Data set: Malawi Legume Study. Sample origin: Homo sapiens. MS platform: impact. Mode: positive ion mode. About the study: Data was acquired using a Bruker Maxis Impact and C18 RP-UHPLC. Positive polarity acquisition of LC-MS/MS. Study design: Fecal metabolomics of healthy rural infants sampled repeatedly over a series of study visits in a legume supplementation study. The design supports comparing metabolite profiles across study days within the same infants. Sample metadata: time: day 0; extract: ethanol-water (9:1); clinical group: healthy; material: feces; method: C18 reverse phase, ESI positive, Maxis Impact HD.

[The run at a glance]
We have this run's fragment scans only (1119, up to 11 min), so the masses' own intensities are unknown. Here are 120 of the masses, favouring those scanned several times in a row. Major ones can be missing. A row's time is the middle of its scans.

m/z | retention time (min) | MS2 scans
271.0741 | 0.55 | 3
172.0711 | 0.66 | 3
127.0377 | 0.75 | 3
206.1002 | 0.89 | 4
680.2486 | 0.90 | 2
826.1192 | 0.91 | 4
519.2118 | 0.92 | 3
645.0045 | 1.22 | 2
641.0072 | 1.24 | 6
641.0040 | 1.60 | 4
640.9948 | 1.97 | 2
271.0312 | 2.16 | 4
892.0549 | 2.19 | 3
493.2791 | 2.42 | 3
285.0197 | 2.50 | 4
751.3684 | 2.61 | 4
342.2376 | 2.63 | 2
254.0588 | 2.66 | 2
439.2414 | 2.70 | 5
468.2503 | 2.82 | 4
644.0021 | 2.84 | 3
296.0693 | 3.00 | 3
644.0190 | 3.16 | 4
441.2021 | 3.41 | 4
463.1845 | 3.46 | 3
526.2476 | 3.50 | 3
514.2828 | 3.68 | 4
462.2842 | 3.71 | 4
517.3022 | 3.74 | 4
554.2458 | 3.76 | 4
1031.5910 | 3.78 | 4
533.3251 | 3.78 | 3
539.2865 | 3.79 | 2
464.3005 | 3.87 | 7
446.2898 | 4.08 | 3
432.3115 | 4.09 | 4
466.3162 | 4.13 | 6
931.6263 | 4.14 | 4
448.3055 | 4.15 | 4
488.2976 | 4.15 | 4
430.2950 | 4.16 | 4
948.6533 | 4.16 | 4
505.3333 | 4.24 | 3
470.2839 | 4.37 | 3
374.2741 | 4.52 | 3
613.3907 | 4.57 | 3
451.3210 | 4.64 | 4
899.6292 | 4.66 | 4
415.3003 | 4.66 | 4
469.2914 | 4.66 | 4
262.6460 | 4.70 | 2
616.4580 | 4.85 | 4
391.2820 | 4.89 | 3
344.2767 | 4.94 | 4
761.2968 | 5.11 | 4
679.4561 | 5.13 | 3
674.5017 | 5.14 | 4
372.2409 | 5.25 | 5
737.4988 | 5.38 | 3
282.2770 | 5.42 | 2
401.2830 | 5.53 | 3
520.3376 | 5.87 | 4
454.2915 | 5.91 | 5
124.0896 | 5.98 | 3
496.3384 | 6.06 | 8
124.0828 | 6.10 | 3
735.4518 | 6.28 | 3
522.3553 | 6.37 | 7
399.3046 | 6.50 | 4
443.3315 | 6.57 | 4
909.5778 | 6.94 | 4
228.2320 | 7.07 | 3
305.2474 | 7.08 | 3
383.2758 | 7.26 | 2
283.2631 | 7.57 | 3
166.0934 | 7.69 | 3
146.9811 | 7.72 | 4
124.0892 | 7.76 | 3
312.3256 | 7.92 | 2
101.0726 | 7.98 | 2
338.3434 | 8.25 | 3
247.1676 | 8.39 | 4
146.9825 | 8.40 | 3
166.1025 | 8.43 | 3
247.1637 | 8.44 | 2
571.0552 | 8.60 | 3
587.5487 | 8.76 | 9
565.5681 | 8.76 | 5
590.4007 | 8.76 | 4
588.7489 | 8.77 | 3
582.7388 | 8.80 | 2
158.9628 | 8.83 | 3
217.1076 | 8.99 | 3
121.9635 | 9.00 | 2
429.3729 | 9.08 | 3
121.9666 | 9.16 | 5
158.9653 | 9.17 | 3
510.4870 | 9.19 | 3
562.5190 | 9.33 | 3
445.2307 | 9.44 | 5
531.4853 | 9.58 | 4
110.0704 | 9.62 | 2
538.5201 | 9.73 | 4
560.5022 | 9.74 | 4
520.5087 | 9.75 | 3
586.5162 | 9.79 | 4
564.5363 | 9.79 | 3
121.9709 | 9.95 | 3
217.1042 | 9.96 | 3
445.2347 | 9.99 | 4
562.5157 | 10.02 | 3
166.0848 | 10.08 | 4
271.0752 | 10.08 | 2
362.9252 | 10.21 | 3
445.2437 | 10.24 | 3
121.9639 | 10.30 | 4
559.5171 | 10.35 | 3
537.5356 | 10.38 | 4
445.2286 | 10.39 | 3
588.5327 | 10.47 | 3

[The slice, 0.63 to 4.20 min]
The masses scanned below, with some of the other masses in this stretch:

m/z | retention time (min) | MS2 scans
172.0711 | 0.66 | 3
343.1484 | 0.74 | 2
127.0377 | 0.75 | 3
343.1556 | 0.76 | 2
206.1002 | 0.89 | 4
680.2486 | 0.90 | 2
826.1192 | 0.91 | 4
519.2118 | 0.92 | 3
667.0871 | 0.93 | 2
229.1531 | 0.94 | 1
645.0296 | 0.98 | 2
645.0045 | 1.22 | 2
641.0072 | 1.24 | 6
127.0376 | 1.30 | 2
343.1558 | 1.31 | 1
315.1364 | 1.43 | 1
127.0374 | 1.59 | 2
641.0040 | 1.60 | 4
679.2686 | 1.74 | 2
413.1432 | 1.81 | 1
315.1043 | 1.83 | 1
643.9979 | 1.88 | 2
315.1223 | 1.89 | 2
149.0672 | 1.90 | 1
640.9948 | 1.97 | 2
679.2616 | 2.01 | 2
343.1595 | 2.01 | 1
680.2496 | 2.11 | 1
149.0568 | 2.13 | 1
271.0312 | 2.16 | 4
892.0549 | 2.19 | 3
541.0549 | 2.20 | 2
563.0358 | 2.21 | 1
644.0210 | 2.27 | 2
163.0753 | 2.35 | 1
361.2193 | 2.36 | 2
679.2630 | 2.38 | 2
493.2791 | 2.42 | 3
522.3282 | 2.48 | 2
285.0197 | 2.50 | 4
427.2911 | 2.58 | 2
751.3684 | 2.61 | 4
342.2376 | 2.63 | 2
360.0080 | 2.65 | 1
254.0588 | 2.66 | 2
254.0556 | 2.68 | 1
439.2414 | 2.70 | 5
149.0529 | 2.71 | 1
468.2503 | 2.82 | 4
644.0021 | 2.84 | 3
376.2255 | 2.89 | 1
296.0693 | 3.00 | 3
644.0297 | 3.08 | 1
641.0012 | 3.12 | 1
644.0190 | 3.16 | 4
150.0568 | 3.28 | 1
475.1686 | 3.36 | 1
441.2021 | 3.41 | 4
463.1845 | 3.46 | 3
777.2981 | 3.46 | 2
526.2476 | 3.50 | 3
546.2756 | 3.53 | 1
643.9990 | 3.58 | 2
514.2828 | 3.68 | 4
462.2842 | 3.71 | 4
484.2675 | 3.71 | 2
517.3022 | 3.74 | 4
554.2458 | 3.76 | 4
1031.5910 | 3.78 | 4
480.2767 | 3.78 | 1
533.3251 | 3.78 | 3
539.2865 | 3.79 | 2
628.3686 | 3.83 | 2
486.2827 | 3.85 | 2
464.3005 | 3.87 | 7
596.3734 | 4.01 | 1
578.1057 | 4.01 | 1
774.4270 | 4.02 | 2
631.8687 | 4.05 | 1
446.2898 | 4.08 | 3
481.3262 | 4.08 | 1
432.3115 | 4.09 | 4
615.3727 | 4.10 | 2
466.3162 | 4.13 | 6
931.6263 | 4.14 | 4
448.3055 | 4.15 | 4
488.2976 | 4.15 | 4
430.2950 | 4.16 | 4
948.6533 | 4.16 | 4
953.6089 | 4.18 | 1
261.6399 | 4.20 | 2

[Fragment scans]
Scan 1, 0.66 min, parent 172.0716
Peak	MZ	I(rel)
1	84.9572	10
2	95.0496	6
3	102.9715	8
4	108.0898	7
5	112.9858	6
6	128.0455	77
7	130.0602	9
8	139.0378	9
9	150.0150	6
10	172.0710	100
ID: [M+H]+ of C6H9N3O3; best candidate, uncertain: Metronidazole, Cc1ncc([N+](=O)[O-])n1CCO.
Chance of each structure for C6H9N3O3 [M+H]+: Metronidazole, Cc1ncc([N+](=O)[O-])n1CCO (0.64); 2-(2-methyl-4-nitroimidazol-1-yl)ethanol, Cc1nc([N+](=O)[O-])cn1CCO (0.04); something else (0.32)
Annotated peaks: 128.0455: C4H6N3O2+; 130.0602: C4H8N3O2+; 172.0710: C6H10N3O3+ (precursor)

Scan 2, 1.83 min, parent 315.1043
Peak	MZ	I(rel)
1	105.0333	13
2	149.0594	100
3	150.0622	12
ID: No confident formula. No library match.

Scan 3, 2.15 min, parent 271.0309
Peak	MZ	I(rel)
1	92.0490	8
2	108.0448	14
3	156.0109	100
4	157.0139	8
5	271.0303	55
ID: Neutral formula C9H10N4O2S2 ([M+H]+); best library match sulfamethizole, SMILES Cc1nnc(NS(=O)(=O)c2ccc(N)cc2)s1. Regioisomers cannot be ruled out by MS2.
Annotated peaks: 92.0490: C6H6N+ from *c1ccc(N)cc1; 108.0448: C6H6NO+; 156.0109: C6H6NO2S+ from *S(=O)(=O)c1ccc(N)cc1; 271.0303: C9H11N4O2S2+ (precursor)

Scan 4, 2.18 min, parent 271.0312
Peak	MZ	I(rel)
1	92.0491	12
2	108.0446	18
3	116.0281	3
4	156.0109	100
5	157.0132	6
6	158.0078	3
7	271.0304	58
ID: Neutral formula C9H10N4O2S2 ([M+H]+); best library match sulfamethizole, SMILES Cc1nnc(NS(=O)(=O)c2ccc(N)cc2)s1. No standard was run, so an isomer is possible.
Annotated peaks: 92.0491: C6H6N+ from *c1ccc(N)cc1; 108.0446: C6H6NO+; 116.0281: C3H6N3S+; 156.0109: C6H6NO2S+ from *S(=O)(=O)c1ccc(N)cc1; 271.0304: C9H11N4O2S2+ (precursor)

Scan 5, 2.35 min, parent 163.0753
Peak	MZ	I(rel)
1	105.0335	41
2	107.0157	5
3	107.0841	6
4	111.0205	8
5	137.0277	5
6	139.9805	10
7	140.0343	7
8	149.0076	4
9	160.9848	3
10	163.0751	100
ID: The ion is C10H11O2+.

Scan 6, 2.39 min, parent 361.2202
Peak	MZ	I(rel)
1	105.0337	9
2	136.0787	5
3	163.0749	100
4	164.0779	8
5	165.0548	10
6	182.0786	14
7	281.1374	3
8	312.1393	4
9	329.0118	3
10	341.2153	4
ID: No confident formula. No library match.

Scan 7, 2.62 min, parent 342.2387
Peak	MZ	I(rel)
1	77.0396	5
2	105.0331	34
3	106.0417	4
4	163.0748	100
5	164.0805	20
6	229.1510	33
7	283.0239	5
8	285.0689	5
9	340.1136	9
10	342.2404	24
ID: Ion formula probably C17H32N3O4+. A better scan would help confirm this.
Annotated peaks: 77.0396: C6H5+; 105.0331: C7H5O+; 163.0748: C10H11O2+; 342.2404: C17H32N3O4+ (precursor)

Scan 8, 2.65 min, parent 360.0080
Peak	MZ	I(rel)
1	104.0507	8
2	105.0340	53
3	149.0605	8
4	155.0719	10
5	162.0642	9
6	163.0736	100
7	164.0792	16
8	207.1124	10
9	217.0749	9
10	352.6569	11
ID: By mass alone: 104.0507 C7H6N+. No confident formula. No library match.

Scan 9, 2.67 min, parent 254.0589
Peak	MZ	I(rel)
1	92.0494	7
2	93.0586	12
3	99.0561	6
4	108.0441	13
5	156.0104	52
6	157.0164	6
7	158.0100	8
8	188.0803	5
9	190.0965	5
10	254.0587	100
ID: Likely formula C10H11N3O3S ([M+H]+, ion C10H12N3O3S+). Class: Benzene and substituted derivatives.
Annotated peaks: 92.0494: C6H6N+; 99.0561: C4H7N2O+; 108.0441: C6H6NO+; 156.0104: C6H6NO2S+; 190.0965: C10H12N3O+; 254.0587: C10H12N3O3S+ (precursor)

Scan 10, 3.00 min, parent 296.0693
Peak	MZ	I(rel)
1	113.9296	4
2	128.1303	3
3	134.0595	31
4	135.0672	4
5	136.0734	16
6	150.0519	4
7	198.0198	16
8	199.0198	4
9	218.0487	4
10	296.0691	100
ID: C12H13N3O4S, seen as [M+H]+; assigned to Acetyl-sulfamethoxazole, CC(=O)Nc1ccc(S(=O)(=O)Nc2cc(C)on2)cc1.
Chance of each structure for C12H13N3O4S [M+H]+: Acetyl-sulfamethoxazole, CC(=O)Nc1ccc(S(=O)(=O)Nc2cc(C)on2)cc1 (1.00); something else (0.00)
Annotated peaks: 134.0595: C8H8NO+ from *c1ccc(NC(C)=O)cc1; 150.0519: C3H8N3O4+; 218.0487: C8H12NO4S+; 296.0691: C12H14N3O4S+ (precursor)

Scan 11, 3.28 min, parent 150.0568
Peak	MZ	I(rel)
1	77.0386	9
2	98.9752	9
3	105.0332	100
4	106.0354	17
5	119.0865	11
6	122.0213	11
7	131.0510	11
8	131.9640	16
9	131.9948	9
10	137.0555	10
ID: By mass alone: 77.0386 C6H5+. No confident formula. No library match.

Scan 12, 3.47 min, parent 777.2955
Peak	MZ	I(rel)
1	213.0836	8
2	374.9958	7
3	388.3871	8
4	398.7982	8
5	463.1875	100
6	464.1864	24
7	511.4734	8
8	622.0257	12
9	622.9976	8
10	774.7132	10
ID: Ion formula probably C36H50NaO17+.

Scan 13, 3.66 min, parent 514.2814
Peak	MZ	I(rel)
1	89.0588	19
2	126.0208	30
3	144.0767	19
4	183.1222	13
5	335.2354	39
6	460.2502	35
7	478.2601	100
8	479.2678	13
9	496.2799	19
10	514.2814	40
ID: Ion formula probably C26H44NO7S+.
Chance of each structure for C26H43NO7S [M+H]+: 7-oxo-taurodeoxycholate, CC(CCC(=O)NCCS(=O)(=O)O)C1CCC2C3C(=O)CC4CC(O)CCC4(C)C3CC(O)C12C (0.40); something else (0.60)
Annotated peaks: 126.0208: C2H8NO3S+; 335.2354: C24H31O+; 460.2502: C26H38NO4S+; 478.2601: C26H40NO5S+; 514.2814: C26H44NO7S+ (precursor)

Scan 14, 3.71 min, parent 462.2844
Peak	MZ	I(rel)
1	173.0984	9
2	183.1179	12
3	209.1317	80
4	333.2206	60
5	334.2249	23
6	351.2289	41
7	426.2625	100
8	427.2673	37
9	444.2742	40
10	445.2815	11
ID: The ion is C26H40NO6+.
Annotated peaks: 183.1179: C14H15+; 209.1317: C16H17+; 333.2206: C24H29O+; 426.2625: C26H36NO4+; 444.2742: C26H38NO5+

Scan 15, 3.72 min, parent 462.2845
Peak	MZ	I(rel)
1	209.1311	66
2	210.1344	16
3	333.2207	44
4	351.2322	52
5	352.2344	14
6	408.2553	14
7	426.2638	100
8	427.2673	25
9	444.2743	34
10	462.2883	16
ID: The ion is C26H40NO6+. Class: Steroids and steroid derivatives.
Annotated peaks: 209.1311: C16H17+; 333.2207: C24H29O+; 351.2322: C24H31O2+; 408.2553: C26H34NO3+; 426.2638: C26H36NO4+; 444.2743: C26H38NO5+; 462.2883: C26H40NO6+ (precursor)

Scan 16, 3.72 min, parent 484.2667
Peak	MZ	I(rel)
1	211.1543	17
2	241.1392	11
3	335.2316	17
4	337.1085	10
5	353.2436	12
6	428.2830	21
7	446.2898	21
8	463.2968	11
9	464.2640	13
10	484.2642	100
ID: The ion is C26H39NNaO6+. This ion alone may not settle the call.
Annotated peaks: 353.2436: C22H34NaO2+; 484.2642: C26H39NNaO6+ (precursor)

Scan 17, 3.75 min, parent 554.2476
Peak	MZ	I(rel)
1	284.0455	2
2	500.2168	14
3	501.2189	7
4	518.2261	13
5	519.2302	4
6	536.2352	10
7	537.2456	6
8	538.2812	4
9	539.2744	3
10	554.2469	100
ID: Level 4: C28H30F3N7O2 | [M+H]+.
Annotated peaks: 518.2261: C28H27F3N7+; 536.2352: C28H29F3N7O+; 554.2469: C28H31F3N7O2+ (precursor)

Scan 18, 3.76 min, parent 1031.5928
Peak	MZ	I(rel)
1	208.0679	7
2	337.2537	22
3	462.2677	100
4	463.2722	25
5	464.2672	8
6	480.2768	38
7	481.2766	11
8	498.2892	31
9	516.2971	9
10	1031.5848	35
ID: The ion is C52H91N2O14S2+.

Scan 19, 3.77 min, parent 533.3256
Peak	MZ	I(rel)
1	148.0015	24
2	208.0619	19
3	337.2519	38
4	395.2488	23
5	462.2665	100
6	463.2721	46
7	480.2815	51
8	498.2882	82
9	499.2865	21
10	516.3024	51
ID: Likely Taurocholic acid, CC(CCC(=O)NCCS(=O)(=O)O)C1CCC2C3C(O)CC4CC(O)CCC4(C)C3CC(O)C12C or a close isomer (C26H45NO7S, [M+NH4]+). Class: Steroids and steroid derivatives.
Chance of each structure for C26H45NO7S [M+NH4]+: Taurocholic acid, CC(CCC(=O)NCCS(=O)(=O)O)C1CCC2C3C(O)CC4CC(O)CCC4(C)C3CC(O)C12C (0.42); CC(CCC(=O)NCCS(=O)(=O)O)C1CCC2C3(O)CCC4CC(O)CCC4(C)C3CC(O)C12C (0.09); CC(CCC(=O)NCCS(=O)(=O)O)C1CCC2C3C(O)CC4CC(O)CCC4(C)C3(O)CCC12C (0.05); CC1CC(O)CC2CC(O)C3C(CC(O)C4(C)C(C(C)CCC(=O)NCCS(=O)(=O)O)CCC34)C12 (0.05); CC(CCC(=O)NCCS(=O)(=O)O)C1C(O)CC2C3C(O)CC4CC(O)CCC4(C)C3CCC21C (0.04); something else (0.35)
Annotated peaks: 208.0619: C10H10NO4+; 462.2665: C26H40NO4S+; 480.2815: C26H42NO5S+; 498.2882: C26H44NO6S+; 499.2865: C25H43N2O6S+; 516.3024: C26H46NO7S+

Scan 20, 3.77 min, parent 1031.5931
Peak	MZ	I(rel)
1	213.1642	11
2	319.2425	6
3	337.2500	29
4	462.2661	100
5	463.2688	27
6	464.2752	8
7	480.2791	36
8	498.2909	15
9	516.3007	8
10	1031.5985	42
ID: Appears at about the same time as scan 19, and together they fit one molecule, C26H45NO7S, as [M+NH4]+ there and [2M+H]+ here. That would make the ion C52H91N2O14S2+.
Annotated peaks: 213.1642: C16H21+; 1031.5985: C52H91N2O14S2+ (precursor)

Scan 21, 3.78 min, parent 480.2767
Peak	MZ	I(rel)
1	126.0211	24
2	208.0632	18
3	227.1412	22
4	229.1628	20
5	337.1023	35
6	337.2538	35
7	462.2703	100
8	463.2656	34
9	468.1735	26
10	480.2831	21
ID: Elutes with scan 19, and together they fit one molecule, C26H45NO7S, as [M+NH4]+ there and [M+H-2H2O]+ here. So this ion is probably C26H42NO5S+.
Annotated peaks: 126.0211: C2H8NO3S+; 208.0632: C7H14NO4S+; 229.1628: C13H25OS+; 462.2703: C26H40NO4S+; 480.2831: C26H42NO5S+ (precursor)

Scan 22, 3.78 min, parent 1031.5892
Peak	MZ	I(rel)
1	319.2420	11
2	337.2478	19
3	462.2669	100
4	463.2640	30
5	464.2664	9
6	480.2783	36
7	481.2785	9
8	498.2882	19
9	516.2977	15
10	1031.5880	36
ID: Comes out with scan 19, and together they fit one molecule, C26H45NO7S, as [M+NH4]+ there and [2M+H]+ here. That would make the ion C52H91N2O14S2+.
Annotated peaks: 337.2478: C19H33N2O3+; 1031.5880: C52H91N2O14S2+ (precursor)

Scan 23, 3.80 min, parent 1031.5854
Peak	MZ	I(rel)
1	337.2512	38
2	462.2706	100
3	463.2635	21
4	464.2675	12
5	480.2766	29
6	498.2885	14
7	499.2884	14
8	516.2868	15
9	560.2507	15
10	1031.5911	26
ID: Appears at about the same time as scan 19, and the two masses fit one molecule, C26H45NO7S, as [M+NH4]+ there and [2M+H]+ here. So this ion is probably C52H91N2O14S2+.

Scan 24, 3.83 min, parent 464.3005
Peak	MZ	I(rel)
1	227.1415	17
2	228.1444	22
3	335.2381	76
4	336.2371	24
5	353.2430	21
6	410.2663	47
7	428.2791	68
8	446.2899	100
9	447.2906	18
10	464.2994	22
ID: Likely formula C26H41NO6 ([M+H]+, ion C26H42NO6+). Class: Steroids and steroid derivatives.
Chance of each structure for C26H41NO6 [M+H]+: 7-oxo-glycodeoxycholate, CC(CCC(=O)NCC(=O)O)C1CCC2C3C(=O)CC4CC(O)CCC4(C)C3CC(O)C12C (0.44); something else (0.56)
Annotated peaks: 227.1415: C16H19O+; 335.2381: C24H31O+; 336.2371: C16H34NO6+; 428.2791: C26H38NO4+; 446.2899: C26H40NO5+; 464.2994: C26H42NO6+ (precursor)

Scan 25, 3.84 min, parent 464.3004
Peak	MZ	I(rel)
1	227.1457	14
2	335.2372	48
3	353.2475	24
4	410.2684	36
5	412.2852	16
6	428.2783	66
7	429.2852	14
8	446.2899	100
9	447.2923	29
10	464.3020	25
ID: Likely formula C26H41NO6 ([M+H]+, ion C26H42NO6+).
Chance of each structure for C26H41NO6 [M+H]+: 7-oxo-glycodeoxycholate, CC(CCC(=O)NCC(=O)O)C1CCC2C3C(=O)CC4CC(O)CCC4(C)C3CC(O)C12C (0.44); something else (0.56)
Annotated peaks: 335.2372: C24H31O+; 353.2475: C24H33O2+; 410.2684: C26H36NO3+; 428.2783: C26H38NO4+; 446.2899: C26H40NO5+; 464.3020: C26H42NO6+ (precursor)

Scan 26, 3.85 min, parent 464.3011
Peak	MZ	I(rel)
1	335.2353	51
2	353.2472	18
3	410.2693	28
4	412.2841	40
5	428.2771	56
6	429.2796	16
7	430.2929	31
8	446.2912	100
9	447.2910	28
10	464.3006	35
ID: The ion is C26H42NO6+.
Annotated peaks: 335.2353: C24H31O+; 353.2472: C24H33O2+; 410.2693: C26H36NO3+; 428.2771: C26H38NO4+; 446.2912: C26H40NO5+; 464.3006: C26H42NO6+ (precursor)

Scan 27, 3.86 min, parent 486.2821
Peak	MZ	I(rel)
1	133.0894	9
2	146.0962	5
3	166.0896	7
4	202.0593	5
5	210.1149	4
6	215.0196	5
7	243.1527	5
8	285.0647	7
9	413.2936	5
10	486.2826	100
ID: Comes out with scan 24, and the two masses fit one molecule, C26H41NO6, as [M+H]+ there and [M+Na]+ here. The ion is then C26H41NNaO6+.

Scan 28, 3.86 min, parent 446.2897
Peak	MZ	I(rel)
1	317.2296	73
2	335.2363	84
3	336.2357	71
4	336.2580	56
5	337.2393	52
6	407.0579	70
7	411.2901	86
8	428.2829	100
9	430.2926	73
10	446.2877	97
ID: Ion formula probably C26H40NO5+.

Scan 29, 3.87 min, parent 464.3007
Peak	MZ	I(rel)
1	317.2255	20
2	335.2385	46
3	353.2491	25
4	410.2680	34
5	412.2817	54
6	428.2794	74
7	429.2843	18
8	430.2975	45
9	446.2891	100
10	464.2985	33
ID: The ion is C26H42NO6+.
Annotated peaks: 317.2255: C24H29+; 335.2385: C24H31O+; 353.2491: C24H33O2+; 410.2680: C26H36NO3+; 428.2794: C26H38NO4+; 446.2891: C26H40NO5+; 464.2985: C26H42NO6+ (precursor)

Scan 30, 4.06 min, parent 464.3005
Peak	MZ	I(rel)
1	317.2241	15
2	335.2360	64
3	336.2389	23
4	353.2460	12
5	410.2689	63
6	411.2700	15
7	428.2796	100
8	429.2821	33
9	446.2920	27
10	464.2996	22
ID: The ion is C26H42NO6+.
Annotated peaks: 317.2241: C24H29+; 335.2360: C24H31O+; 353.2460: C24H33O2+; 410.2689: C26H36NO3+; 428.2796: C26H38NO4+; 446.2920: C26H40NO5+; 464.2996: C26H42NO6+ (precursor)

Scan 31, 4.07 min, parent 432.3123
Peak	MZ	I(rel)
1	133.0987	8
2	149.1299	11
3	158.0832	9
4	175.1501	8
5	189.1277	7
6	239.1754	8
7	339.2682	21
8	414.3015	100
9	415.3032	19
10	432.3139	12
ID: The ion is C26H42NO4+.
Annotated peaks: 189.1277: C13H17O+; 339.2682: C24H35O+; 414.3015: C26H40NO3+; 432.3139: C26H42NO4+ (precursor)

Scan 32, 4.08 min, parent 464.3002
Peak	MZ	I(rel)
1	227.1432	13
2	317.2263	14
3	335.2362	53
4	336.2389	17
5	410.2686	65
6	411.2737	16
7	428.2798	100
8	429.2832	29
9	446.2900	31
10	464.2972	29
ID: Likely formula C26H41NO6 ([M+H]+, ion C26H42NO6+).
Chance of each structure for C26H41NO6 [M+H]+: 7-oxo-glycodeoxycholate, CC(CCC(=O)NCC(=O)O)C1CCC2C3C(=O)CC4CC(O)CCC4(C)C3CC(O)C12C (0.44); something else (0.56)
Annotated peaks: 227.1432: C16H19O+; 317.2263: C24H29+; 335.2362: C24H31O+; 410.2686: C26H36NO3+; 428.2798: C26H38NO4+; 446.2900: C26H40NO5+; 464.2972: C26H42NO6+ (precursor)

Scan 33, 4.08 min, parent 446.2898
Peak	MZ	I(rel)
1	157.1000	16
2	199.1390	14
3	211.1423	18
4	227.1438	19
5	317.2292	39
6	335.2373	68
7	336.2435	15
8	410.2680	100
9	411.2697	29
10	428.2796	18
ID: The ion is C26H40NO5+. Class: Steroids and steroid derivatives.
Annotated peaks: 157.1000: C12H13+; 227.1438: C16H19O+; 335.2373: C24H31O+; 410.2680: C26H36NO3+; 428.2796: C26H38NO4+

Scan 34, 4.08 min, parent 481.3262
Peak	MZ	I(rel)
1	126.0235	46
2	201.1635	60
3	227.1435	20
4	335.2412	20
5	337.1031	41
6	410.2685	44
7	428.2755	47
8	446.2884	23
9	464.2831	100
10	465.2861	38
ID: Ion formula probably C26H45N2O6+. This ion alone may not settle the call. Some main peaks are unassigned, so the spectrum may be mixed.

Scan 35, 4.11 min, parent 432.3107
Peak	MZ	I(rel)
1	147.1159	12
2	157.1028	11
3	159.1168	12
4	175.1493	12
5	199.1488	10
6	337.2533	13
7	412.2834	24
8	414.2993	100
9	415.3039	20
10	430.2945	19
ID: [M+H-H2O]+ of C26H43NO5: Glycoursodeoxycholic acid, CC(CCC(=O)NCC(=O)O)C1CCC2C3C(O)CC4CC(O)CCC4(C)C3CCC12C, or an isomer much like it.
Chance of each structure: Glycoursodeoxycholic acid, CC(CCC(=O)NCC(=O)O)C1CCC2C3C(O)CC4CC(O)CCC4(C)C3CCC12C as [M+H-H2O]+ (0.48); CC(CCC(=O)NCC(=O)O)C1CCC2C3CC=C4CC(O)CCC4(C)C3CCC12C as [M+H]+ (0.22); glycodeoxycholic acid, CC(CCC(=O)NCC(=O)O)C1CCC2C3CCC4CC(O)CCC4(C)C3CC(O)C12C as [M+H-H2O]+ (0.08); something else (0.22)
Annotated peaks: 147.1159: C11H15+; 159.1168: C12H15+; 175.1493: C13H19+; 199.1488: C15H19+; 337.2533: C24H33O+; 414.2993: C26H40NO3+

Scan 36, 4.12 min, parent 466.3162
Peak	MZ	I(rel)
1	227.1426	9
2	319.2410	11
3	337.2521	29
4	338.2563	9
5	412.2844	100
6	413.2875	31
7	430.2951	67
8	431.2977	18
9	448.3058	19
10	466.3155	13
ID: Level 2: glycocholic acid | C26H43NO6 | [M+H]+ | CC(CCC(=O)NCC(=O)O)C1CCC2C3C(O)CC4CC(O)CCC4(C)C3CC(O)C12C Stereochemistry is not determined.
Annotated peaks: 227.1426: C16H19O+; 319.2410: C24H31+; 337.2521: C24H33O+; 412.2844: C26H38NO3+; 430.2951: C26H40NO4+; 448.3058: C26H42NO5+; 466.3155: C26H44NO6+ (precursor)

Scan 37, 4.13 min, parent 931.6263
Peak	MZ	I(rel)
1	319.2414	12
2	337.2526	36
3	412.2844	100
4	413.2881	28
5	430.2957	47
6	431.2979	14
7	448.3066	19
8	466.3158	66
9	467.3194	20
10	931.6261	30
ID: Comes out with scan 36, and the two masses fit one molecule, C26H43NO6, as [M+H]+ there and [2M+H]+ here. So this ion is probably C52H87N2O12+.
Annotated peaks: 319.2414: C24H31+; 337.2526: C24H33O+; 412.2844: C26H38NO3+; 430.2957: C26H40NO4+; 448.3066: C26H42NO5+; 466.3158: C26H44NO6+; 931.6261: C52H87N2O12+ (precursor)

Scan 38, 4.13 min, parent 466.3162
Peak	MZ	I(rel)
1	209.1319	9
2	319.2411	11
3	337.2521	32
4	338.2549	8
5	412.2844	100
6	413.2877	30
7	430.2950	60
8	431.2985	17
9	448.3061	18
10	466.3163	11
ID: Putatively glycocholic acid (C26H43NO6, [M+H]+): C1CC(C(C)CCC(=O)NCC(=O)O)C2(C)C(O)CC3C(C(O)CC4CC(O)CCC43C)C12 Isomers are not excluded.
Annotated peaks: 209.1319: C16H17+; 319.2411: C24H31+; 337.2521: C24H33O+; 412.2844: C26H38NO3+; 430.2950: C26H40NO4+; 448.3061: C26H42NO5+; 466.3163: C26H44NO6+ (precursor)

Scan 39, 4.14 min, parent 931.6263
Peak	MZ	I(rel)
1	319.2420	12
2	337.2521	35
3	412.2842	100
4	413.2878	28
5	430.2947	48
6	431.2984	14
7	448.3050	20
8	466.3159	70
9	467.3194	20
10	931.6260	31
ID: Appears at about the same time as scan 36, and the two masses fit one molecule, C26H43NO6, as [M+H]+ there and [2M+H]+ here. The ion is then C52H87N2O12+.
Annotated peaks: 319.2420: C24H31+; 337.2521: C24H33O+; 412.2842: C26H38NO3+; 430.2947: C26H40NO4+; 448.3050: C26H42NO5+; 466.3159: C26H44NO6+; 931.6260: C52H87N2O12+ (precursor)

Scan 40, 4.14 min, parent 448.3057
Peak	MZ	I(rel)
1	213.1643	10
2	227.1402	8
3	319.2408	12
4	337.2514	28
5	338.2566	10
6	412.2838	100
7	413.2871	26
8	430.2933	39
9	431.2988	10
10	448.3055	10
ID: Appears at about the same time as scan 36, and together they fit one molecule, C26H43NO6, as [M+H]+ there and [M+H-H2O]+ here. The ion is then C26H42NO5+.
Annotated peaks: 213.1643: C16H21+; 319.2408: C24H31+; 337.2514: C24H33O+; 412.2838: C26H38NO3+; 430.2933: C26H40NO4+; 448.3055: C26H42NO5+ (precursor)

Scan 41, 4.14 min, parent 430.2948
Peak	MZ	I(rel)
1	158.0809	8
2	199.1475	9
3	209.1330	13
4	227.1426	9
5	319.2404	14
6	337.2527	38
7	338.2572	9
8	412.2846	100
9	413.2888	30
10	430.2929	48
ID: Appears at about the same time as scan 36, and together they fit one molecule, C26H43NO6, as [M+H]+ there and [M+H-2H2O]+ here. The ion is then C26H40NO4+.
Annotated peaks: 158.0809: C7H12NO3+; 199.1475: C15H19+; 209.1330: C16H17+; 227.1426: C16H19O+; 319.2404: C24H31+; 337.2527: C24H33O+; 412.2846: C26H38NO3+; 430.2929: C26H40NO4+ (precursor)

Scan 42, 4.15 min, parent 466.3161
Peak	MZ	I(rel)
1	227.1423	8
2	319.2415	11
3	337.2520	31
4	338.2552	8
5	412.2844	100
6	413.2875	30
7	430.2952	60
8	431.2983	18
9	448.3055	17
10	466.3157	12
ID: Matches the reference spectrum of glycocholic acid. Formula C26H43NO6, ion [M+H]+, structure CC(CCC(=O)NCC(=O)O)C1CCC2C3C(O)CC4CC(O)CCC4(C)C3CC(O)C12C. A positional isomer or stereoisomer could give the same spectrum.
Annotated peaks: 227.1423: C16H19O+; 319.2415: C24H31+; 337.2520: C24H33O+; 412.2844: C26H38NO3+; 430.2952: C26H40NO4+; 448.3055: C26H42NO5+; 466.3157: C26H44NO6+ (precursor)

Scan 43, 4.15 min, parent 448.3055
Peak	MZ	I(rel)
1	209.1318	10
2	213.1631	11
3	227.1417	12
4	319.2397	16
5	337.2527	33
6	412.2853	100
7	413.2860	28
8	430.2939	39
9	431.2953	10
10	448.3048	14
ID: Comes out with scan 36, and together they fit one molecule, C26H43NO6, as [M+H]+ there and [M+H-H2O]+ here. That would make the ion C26H42NO5+.
Annotated peaks: 209.1318: C16H17+; 213.1631: C16H21+; 227.1417: C16H19O+; 319.2397: C24H31+; 337.2527: C24H33O+; 412.2853: C26H38NO3+; 430.2939: C26H40NO4+; 448.3048: C26H42NO5+ (precursor)

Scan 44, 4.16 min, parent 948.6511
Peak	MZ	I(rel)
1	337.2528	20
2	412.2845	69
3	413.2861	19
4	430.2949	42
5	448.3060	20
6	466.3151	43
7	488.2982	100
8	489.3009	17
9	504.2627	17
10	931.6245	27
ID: Elutes with scan 36, and together they fit one molecule, C26H43NO6, as [M+H]+ there and [2M+NH4]+ here. Tentatively glycocholic acid, CC(CCC(=O)NCC(=O)O)C1CCC2C3C(O)CC4CC(O)CCC4(C)C3CC(O)C12C or a related isomer (C26H43NO6, [2M+NH4]+). This ion alone may not settle the call.
Annotated peaks: 337.2528: C24H33O+; 412.2845: C26H38NO3+; 448.3060: C26H42NO5+; 931.6245: C52H87N2O12+

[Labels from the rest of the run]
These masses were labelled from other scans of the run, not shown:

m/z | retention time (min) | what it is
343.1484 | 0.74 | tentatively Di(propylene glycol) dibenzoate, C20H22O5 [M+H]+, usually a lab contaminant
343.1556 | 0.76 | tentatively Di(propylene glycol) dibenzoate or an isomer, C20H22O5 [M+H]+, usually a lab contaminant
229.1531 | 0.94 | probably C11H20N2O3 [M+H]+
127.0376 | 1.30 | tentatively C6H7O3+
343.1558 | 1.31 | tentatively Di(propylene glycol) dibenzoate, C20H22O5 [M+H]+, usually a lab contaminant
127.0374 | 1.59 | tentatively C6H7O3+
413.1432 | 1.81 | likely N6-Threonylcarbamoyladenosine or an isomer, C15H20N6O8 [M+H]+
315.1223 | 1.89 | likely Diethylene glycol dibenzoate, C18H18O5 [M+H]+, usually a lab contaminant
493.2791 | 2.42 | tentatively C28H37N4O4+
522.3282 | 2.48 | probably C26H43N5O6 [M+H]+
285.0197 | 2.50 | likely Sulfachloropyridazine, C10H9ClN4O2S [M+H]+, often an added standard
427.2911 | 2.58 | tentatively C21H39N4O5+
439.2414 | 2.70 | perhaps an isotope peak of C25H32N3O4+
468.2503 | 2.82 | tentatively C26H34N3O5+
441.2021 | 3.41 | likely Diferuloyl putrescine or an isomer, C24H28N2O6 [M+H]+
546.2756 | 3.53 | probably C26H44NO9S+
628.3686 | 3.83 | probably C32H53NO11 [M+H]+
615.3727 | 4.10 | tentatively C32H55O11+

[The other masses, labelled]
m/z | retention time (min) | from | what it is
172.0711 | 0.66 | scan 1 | tentatively Metronidazole, C6H9N3O3 [M+H]+
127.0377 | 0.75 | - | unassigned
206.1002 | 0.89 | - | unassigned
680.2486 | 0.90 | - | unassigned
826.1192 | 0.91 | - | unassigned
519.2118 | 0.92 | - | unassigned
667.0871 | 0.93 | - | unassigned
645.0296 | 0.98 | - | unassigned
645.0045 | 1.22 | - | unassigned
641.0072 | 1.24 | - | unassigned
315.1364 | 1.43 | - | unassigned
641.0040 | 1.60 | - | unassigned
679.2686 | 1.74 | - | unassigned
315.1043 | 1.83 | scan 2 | unassigned
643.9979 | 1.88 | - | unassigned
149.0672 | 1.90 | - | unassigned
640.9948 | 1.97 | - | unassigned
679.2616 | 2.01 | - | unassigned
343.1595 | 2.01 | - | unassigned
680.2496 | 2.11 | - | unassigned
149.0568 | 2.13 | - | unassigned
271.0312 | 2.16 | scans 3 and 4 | putatively sulfamethizole, C9H10N4O2S2 [M+H]+, often an added standard
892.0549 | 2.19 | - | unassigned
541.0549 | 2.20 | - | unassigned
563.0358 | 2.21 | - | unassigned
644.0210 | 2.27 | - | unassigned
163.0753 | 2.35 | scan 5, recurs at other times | probably C10H11O2+ (perhaps background, or a peak's tail)
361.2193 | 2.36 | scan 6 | unassigned
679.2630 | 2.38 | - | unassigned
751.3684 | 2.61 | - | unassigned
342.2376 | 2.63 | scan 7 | tentatively C17H32N3O4+
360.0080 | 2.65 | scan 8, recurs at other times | unassigned (perhaps background, or a peak's tail)
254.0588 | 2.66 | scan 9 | probably C10H11N3O3S [M+H]+
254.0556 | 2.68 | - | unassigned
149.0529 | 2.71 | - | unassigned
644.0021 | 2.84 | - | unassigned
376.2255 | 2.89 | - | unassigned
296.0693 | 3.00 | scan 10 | Acetyl-sulfamethoxazole, C12H13N3O4S [M+H]+
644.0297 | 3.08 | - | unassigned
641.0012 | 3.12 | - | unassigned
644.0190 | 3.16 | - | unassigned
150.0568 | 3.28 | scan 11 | unassigned
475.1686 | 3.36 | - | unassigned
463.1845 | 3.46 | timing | probably [M+Na]+ of the molecule that gives 441.2021 (likely Diferuloyl putrescine or an isomer)
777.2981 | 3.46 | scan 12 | tentatively C36H50NaO17+
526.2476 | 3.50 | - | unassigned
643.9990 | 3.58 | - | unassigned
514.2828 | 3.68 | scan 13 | tentatively C26H44NO7S+
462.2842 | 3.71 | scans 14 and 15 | C26H40NO6+
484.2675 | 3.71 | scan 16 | probably C26H39NNaO6+
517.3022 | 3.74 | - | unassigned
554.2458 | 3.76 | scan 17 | probably C28H30F3N7O2 [M+H]+
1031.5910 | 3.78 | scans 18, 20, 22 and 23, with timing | probably [2M+H]+ of the molecule that gives 533.3251 (likely Taurocholic acid or an isomer)
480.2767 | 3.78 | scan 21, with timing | probably [M+H-2H2O]+ of the molecule that gives 533.3251 (likely Taurocholic acid or an isomer)
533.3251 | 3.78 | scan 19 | likely Taurocholic acid or an isomer, C26H45NO7S [M+NH4]+
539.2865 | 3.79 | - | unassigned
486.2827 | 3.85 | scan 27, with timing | probably [M+Na]+ of the molecule that gives 464.3005 (C26H41NO6)
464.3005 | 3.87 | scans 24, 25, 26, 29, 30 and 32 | probably C26H41NO6 [M+H]+
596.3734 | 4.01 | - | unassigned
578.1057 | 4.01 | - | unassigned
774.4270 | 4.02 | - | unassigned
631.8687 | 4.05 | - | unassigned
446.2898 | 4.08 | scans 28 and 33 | tentatively C26H40NO5+
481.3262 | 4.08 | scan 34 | tentatively C26H45N2O6+ (the spectrum may be mixed)
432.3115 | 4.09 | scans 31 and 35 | Glycoursodeoxycholic acid or an isomer, C26H43NO5 [M+H-H2O]+
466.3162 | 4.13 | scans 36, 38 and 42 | putatively glycocholic acid, C26H43NO6 [M+H]+
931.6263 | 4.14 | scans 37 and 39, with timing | probably [2M+H]+ of the molecule that gives 466.3162 (putatively glycocholic acid)
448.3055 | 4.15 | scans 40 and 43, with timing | probably [M+H-H2O]+ of the molecule that gives 466.3162 (putatively glycocholic acid)
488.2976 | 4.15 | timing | probably [M+Na]+ of the molecule that gives 466.3162 (putatively glycocholic acid)
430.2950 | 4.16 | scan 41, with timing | probably [M+H-2H2O]+ of the molecule that gives 466.3162 (putatively glycocholic acid)
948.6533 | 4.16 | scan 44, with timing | probably [2M+NH4]+ of the molecule that gives 466.3162 (putatively glycocholic acid)
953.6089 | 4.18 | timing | probably [2M+Na]+ of the molecule that gives 466.3162 (putatively glycocholic acid)
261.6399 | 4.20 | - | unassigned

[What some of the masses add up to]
- At 3.41 min, 2 masses probably come from one molecule, likely Diferuloyl putrescine or an isomer (C24H28N2O6): 441.2021 [M+H]+ and 463.1845 [M+Na]+.
- At 3.78 min, 3 masses probably come from one molecule, likely Taurocholic acid or an isomer (C26H45NO7S): 533.3251 [M+NH4]+, 480.2767 [M+H-2H2O]+ and 1031.5910 [2M+H]+.
- At 3.87 min, 2 masses probably come from one molecule, C26H41NO6: 464.3005 [M+H]+ and 486.2827 [M+Na]+.
- At 4.13 min, 7 masses probably come from one molecule, putatively glycocholic acid (C26H43NO6): 466.3162 [M+H]+, 488.2976 [M+Na]+, 448.3055 [M+H-H2O]+, 430.2950 [M+H-2H2O]+, 931.6263 [2M+H]+, 953.6089 [2M+Na]+ and 948.6533 [2M+NH4]+.